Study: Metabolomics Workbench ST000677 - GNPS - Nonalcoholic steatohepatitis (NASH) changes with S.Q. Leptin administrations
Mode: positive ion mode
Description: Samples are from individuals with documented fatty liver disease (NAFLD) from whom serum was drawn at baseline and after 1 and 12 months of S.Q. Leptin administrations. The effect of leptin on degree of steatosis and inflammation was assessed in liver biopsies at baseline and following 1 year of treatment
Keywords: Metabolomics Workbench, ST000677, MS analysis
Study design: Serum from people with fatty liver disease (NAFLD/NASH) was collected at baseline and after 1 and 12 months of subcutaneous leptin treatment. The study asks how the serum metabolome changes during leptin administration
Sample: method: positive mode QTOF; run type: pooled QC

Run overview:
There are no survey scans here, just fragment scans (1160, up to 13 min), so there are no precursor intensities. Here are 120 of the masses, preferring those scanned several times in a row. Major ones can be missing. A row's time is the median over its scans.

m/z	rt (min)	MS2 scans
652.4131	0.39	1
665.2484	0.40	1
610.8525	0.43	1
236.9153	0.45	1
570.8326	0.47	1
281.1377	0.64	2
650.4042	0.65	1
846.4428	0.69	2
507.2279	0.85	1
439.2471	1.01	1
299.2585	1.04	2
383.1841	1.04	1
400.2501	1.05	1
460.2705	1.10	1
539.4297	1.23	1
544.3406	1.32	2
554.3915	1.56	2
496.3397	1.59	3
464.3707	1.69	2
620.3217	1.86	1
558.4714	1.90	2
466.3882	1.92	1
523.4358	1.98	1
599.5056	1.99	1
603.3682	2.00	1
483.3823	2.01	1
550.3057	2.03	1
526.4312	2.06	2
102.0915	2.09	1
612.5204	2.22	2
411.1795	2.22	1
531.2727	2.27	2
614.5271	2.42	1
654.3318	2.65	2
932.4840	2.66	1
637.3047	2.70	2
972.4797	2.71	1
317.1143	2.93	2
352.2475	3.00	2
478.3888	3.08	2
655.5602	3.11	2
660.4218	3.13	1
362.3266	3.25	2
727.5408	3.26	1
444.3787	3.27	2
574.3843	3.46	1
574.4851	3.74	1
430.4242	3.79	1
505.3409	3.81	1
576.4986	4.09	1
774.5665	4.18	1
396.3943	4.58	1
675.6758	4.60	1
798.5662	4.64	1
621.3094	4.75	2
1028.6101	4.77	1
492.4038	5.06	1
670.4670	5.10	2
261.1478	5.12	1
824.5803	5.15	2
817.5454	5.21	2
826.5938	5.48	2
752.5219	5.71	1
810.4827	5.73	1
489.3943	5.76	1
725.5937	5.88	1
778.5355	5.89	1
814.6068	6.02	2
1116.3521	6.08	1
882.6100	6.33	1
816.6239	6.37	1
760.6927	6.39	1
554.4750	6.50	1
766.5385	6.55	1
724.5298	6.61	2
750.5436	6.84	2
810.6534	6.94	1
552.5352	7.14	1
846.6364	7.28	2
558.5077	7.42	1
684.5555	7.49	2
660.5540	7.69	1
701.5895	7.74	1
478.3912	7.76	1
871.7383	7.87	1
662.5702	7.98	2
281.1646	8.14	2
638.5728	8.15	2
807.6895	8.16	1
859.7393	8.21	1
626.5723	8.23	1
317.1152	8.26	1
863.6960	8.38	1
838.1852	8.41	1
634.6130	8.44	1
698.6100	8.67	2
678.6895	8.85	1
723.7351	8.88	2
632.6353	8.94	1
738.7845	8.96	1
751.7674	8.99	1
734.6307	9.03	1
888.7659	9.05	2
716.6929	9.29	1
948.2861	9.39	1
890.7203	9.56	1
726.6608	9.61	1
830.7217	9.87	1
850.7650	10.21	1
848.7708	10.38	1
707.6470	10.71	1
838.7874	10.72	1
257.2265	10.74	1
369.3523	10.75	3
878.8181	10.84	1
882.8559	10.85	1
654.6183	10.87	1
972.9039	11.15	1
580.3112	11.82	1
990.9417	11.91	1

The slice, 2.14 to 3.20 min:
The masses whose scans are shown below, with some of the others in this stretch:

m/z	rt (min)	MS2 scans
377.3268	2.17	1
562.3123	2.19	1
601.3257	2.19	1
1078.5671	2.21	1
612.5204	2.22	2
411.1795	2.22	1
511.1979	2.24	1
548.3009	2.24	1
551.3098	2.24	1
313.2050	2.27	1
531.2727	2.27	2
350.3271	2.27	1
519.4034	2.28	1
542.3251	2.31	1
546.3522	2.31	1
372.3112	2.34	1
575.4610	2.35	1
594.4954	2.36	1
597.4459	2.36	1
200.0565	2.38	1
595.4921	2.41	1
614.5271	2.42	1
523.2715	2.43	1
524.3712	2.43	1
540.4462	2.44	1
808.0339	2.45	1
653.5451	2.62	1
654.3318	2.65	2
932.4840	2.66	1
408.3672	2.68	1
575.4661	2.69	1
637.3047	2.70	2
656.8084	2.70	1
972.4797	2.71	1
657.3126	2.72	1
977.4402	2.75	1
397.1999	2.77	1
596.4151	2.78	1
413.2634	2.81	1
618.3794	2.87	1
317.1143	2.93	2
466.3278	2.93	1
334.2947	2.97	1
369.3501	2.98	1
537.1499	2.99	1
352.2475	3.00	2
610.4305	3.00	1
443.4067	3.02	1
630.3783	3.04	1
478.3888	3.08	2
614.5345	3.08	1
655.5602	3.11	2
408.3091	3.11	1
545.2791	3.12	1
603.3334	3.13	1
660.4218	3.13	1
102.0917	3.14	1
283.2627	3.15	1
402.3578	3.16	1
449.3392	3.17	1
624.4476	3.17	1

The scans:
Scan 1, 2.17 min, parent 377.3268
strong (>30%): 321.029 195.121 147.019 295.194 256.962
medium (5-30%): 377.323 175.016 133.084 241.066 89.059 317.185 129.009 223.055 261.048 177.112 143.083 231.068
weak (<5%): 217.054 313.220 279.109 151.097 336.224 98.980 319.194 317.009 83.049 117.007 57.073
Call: Tentative composition C21H45O5+.

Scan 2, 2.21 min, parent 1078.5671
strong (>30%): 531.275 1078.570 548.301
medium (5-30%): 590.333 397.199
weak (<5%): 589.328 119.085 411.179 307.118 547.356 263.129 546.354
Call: Tentative composition C66H80NO12+. This ion alone may not settle the call. Much of the strong signal is not assigned to this ion.

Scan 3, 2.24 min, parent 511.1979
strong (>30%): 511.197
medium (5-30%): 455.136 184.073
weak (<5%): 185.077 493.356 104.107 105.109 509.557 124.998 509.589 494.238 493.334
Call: Likely formula C23H38O7P2 ([M+Na]+, ion C23H38NaO7P2+). This ion alone may not settle the call. Estimated probability 0.75.
Peaks:
  511.197 C23H38NaO7P2+ precursor
  455.136 C19H30NaO7P2+ loss of C4H8

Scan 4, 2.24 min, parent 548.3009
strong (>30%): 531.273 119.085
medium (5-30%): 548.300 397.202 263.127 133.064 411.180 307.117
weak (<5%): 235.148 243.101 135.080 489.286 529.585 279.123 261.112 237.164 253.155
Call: Likely formula C33H38O6 ([M+NH4]+, ion C33H42NO6+). Estimated probability 0.90.
Peaks:
  548.300 C33H42NO6+ precursor
  531.273 C33H39O6+ loss of NH3
  411.180 C24H27O6+
  397.202 C24H29O5+
  307.117 C16H19O6+
  263.127 C15H19O4+
  133.064 C9H9O+
  119.085 C9H11+

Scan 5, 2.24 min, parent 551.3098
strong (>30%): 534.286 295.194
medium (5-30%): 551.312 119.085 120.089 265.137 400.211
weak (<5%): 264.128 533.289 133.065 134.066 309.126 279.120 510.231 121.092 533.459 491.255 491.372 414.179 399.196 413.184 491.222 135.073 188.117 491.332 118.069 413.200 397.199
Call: Small ions: 119.085 C9H11+.

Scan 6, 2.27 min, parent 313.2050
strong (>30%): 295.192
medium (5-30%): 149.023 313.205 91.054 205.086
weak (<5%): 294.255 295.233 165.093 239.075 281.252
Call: Ranked ion formulas (unconfirmed): C16H30N2O2P+, score 0.12. Small ions: 91.054 C7H7+.

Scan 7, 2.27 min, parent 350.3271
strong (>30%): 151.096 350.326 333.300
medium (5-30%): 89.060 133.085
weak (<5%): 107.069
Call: Tentatively 2-[2-(2-tridecoxyethoxy)ethoxy]ethanol, CCCCCCCCCCCCCOCCOCCOCCO or a related isomer (C19H40O4, [M+NH4]+). Estimated probability 0.51. Likely class: Organooxygen compounds.
Peaks:
  350.326 C19H44NO4+ precursor
  333.300 C19H41O4+ loss of NH3
  151.096 C6H15O4+

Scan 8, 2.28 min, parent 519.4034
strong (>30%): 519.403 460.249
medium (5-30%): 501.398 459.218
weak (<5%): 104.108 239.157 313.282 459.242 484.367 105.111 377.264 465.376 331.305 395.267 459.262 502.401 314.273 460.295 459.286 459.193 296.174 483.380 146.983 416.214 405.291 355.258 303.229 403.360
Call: Tentative composition C30H56NaO5+. This ion alone may not settle the call.

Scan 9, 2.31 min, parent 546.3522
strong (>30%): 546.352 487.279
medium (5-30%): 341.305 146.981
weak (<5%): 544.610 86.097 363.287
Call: Likely the lipid LPC 18:0 (C26H54NO7P, [M+Na]+). Estimated probability 0.74.
Peaks:
  546.352 C26H54NNaO7P+ precursor
  487.279 C23H45NaO7P+ loss of C3H9N
  341.305 C21H41O3+
  146.981 C2H5NaO4P+

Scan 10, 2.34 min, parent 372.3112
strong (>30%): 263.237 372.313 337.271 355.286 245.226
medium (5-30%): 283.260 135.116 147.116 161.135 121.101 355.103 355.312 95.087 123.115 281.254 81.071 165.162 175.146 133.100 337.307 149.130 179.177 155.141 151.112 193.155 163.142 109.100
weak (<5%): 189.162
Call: Small ions: 151.112 C10H15O+, 147.116 C11H15+, 135.116 C10H15+, 133.100 C10H13+, 121.101 C9H13+, 109.100 C8H13+.

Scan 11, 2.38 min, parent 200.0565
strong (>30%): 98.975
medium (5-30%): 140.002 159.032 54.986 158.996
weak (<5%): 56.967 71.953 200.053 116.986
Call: Reads as calcium adduct ion (CaC5H15NO3Na+). Estimated probability 0.61.

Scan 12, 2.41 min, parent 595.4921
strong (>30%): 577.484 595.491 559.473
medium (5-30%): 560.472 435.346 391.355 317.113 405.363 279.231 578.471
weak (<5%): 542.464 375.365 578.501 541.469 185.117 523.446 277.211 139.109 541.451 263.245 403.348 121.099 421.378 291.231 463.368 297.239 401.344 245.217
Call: Ranked ion formulas (unconfirmed): C36H67O6+, score 0.94. Top candidate: [M+H]+ of C36H66O6. Assuming C36H67O6+: fragments: 577.484 C36H65O5+, 559.473 C36H63O4+, 435.346 C27H47O4+, 391.355 C26H47O2+, 279.231 C18H31O2+.

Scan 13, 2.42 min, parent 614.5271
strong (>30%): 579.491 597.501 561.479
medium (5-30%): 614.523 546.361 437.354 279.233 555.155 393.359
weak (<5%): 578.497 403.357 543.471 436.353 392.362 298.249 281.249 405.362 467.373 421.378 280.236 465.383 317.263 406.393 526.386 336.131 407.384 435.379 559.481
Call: Tentative composition C36H70NO6+. What was isolated is the M+2 isotope of that ion.

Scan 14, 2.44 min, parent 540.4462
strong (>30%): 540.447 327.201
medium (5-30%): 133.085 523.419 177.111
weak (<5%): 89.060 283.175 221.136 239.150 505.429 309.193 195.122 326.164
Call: Likely formula C28H58O8 ([M+NH4]+, ion C28H62NO8+). Estimated probability 0.87.
Candidates for C28H58O8 [M+NH4]+, with the chance of each:
  0.26 CCCCCCCCCCCCCCOCCOCCOCCOCCOCCOCCOCCO
  0.06 CCCCCCCCCCCCC(C)OCCOCCOCCOCCOCCOCCOCCO (in silico)
  0.68 none of these
Peaks:
  540.447 C28H62NO8+ precursor
  523.419 C28H59O8+ loss of NH3
  327.201 C14H31O8+
  283.175 C12H27O7+

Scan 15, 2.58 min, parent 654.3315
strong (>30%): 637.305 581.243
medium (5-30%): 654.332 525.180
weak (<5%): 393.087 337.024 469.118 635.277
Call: Tentatively CC(C)(C)c1ccc(OP2(=O)OCC3(CO2)COP(=O)(Oc2ccc(C(C)(C)C)cc2C(C)(C)C)OC3)c(C(C)(C)C)c1 (C33H50O8P2, [M+NH4]+). Estimated probability 0.63.
Candidates for C33H50O8P2 [M+NH4]+, with the chance of each:
  0.63 CC(C)(C)c1ccc(OP2(=O)OCC3(CO2)COP(=O)(Oc2ccc(C(C)(C)C)cc2C(C)(C)C)OC3)c(C(C)(C)C)c1
  0.37 none of these
Peaks:
  654.332 C33H54NO8P2+ precursor
  637.305 C33H51O8P2+ loss of NH3
  581.243 C29H43O8P2+ loss of C4H11N
  525.180 C25H35O8P2+

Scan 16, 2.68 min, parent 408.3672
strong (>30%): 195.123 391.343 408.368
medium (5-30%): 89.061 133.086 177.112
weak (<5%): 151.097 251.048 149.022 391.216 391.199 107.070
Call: Tentatively 2-[2-[2-(2-tetradecoxyethoxy)ethoxy]ethoxy]ethanol, CCCCCCCCCCCCCCOCCOCCOCCOCCO or a related isomer (C22H46O5, [M+NH4]+). Estimated probability 0.51.
Peaks:
  408.368 C22H50NO5+ precursor
  391.343 C22H47O5+ loss of NH3
  195.123 C8H19O5+
  151.097 C6H15O4+

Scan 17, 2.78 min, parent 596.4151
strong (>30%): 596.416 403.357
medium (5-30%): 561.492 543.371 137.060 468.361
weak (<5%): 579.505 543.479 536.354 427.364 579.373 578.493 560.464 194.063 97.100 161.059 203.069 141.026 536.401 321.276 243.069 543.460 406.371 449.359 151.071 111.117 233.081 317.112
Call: Likely formula C33H54O8 ([M+NH4]+, ion C33H58NO8+). Estimated probability 0.95.
Peaks:
  596.416 C33H58NO8+ precursor
  403.357 C27H47O2+
  137.060 C8H9O2+

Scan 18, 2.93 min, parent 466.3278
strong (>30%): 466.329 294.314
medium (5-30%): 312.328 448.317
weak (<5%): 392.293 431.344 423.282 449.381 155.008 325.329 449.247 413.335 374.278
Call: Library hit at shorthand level: LPE O-18:1 | C23H48NO6P | [M+H]+.
Peaks:
  466.329 C23H49NO6P+ precursor
  392.293 C20H43NO4P+ loss of C3H6O2
  294.314 C20H40N+

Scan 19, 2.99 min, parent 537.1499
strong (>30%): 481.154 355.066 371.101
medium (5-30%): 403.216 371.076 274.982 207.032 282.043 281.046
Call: Reads as siloxane background ion. A better scan would help confirm this. Estimated probability 0.93.

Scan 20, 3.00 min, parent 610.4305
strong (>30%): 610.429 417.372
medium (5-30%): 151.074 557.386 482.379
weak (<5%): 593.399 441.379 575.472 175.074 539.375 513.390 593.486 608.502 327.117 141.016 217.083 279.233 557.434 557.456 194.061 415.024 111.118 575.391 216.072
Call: Likely formula C34H56O8 ([M+NH4]+, ion C34H60NO8+). A better scan would help confirm this. Estimated probability 0.89.
Peaks:
  610.429 C34H60NO8+ precursor
  417.372 C28H49O2+

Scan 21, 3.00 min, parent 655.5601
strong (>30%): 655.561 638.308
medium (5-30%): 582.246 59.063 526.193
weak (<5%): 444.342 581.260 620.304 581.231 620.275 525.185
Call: Tentative composition C38H75N2O6+. This ion alone may not settle the call.

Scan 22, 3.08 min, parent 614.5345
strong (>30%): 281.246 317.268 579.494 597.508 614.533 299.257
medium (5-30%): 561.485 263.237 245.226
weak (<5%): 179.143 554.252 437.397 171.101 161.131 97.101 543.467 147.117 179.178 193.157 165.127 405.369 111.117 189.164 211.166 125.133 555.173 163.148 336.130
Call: Likely formula C36H68O6 ([M+NH4]+, ion C36H72NO6+). Estimated probability 0.90.
Peaks:
  614.533 C36H72NO6+ precursor
  597.508 C36H69O6+ loss of NH3
  561.485 C36H65O4+ loss of 2 H2O + NH3
  317.268 C18H37O4+
  299.257 C18H35O3+
  281.246 C18H33O2+
  263.237 C18H31O+
  245.226 C18H29+

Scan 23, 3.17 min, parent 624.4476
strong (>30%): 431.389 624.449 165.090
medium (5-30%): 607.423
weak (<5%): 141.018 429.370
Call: Likely formula C35H58O8 ([M+NH4]+, ion C35H62NO8+). Estimated probability 1.00.
Candidates for C35H58O8 [M+NH4]+, with the chance of each:
  0.23 Cc1c(C)c2c(c(C)c1OC1OC(C(=O)O)C(O)C(O)C1O)CCC(C)(CCCC(C)CCCC(C)CCCC(C)C)O2 (in silico)
  0.77 none of these
Peaks:
  624.449 C35H62NO8+ precursor
  607.423 C35H59O8+ loss of NH3
  431.389 C29H51O2+
  165.090 C10H13O2+

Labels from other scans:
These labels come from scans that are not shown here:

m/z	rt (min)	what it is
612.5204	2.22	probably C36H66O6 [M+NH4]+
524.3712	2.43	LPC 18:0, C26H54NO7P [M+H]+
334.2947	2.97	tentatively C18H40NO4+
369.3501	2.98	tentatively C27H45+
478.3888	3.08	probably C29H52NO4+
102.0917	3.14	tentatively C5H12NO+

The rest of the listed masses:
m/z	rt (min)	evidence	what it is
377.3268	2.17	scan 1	tentatively C21H45O5+
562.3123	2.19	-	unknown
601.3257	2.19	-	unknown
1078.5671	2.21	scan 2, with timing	probably [2M+NH4]+ of the molecule that gives 548.3009 (C33H38O6)
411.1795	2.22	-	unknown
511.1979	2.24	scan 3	probably C23H38O7P2 [M+Na]+
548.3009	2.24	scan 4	probably C33H38O6 [M+NH4]+
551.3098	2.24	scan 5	unknown
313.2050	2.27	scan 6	unknown
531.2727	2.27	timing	probably [M+H]+ of the molecule that gives 548.3009 (C33H38O6)
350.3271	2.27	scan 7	tentatively 2-[2-(2-tridecoxyethoxy)ethoxy]ethanol or an isomer, C19H40O4 [M+NH4]+, usually a lab contaminant
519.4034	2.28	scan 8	tentatively C30H56NaO5+
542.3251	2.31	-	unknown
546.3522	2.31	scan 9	likely LPC 18:0, C26H54NO7P [M+Na]+
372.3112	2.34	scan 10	unknown
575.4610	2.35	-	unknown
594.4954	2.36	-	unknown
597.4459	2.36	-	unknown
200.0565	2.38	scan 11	probably a calcium adduct ion
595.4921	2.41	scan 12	unknown
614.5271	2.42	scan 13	perhaps an isotope peak of C36H70NO6+
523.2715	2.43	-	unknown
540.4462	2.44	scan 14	probably C28H58O8 [M+NH4]+
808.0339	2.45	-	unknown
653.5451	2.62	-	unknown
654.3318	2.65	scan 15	tentatively CC(C)(C)c1ccc(OP2(=O)OCC3(CO2)COP(=O)(Oc2ccc(C(C)(C)C)cc2C(C)(C)C)OC3)c(C(C)(C)C)c1, C33H50O8P2 [M+NH4]+, usually a lab contaminant
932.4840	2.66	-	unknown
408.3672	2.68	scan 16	tentatively 2-[2-[2-(2-tetradecoxyethoxy)ethoxy]ethoxy]ethanol or an isomer, C22H46O5 [M+NH4]+, usually a lab contaminant
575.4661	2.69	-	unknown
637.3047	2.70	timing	probably [M+H]+ of the molecule that gives 654.3318 (C33H50O8P2), usually a lab contaminant
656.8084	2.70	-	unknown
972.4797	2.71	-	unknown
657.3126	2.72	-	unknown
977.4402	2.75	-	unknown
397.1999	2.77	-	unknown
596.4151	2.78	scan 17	probably C33H54O8 [M+NH4]+
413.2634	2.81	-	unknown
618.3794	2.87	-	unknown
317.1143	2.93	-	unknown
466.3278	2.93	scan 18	putatively LPE O-18:1, C23H48NO6P [M+H]+
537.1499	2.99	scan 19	probably a siloxane background ion
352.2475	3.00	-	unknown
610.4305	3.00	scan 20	probably C34H56O8 [M+NH4]+
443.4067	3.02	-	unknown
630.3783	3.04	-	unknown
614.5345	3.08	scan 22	probably C36H68O6 [M+NH4]+
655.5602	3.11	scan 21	tentatively C38H75N2O6+
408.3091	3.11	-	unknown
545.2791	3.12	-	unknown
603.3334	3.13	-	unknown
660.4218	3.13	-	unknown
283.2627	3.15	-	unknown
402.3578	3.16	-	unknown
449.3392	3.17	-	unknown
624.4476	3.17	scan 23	probably C35H58O8 [M+NH4]+

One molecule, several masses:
- At 2.24 min, 3 masses probably come from one molecule, C33H38O6: 548.3009 [M+NH4]+, 531.2727 [M+H]+ and 1078.5671 [2M+NH4]+.
- At 2.65 min, 2 masses probably come from one molecule, tentatively CC(C)(C)c1ccc(OP2(=O)OCC3(CO2)COP(=O)(Oc2ccc(C(C)(C)C)cc2C(C)(C)C)OC3)c(C(C)(C)C)c1 (C33H50O8P2), usually a lab contaminant: 654.3318 [M+NH4]+ and 637.3047 [M+H]+.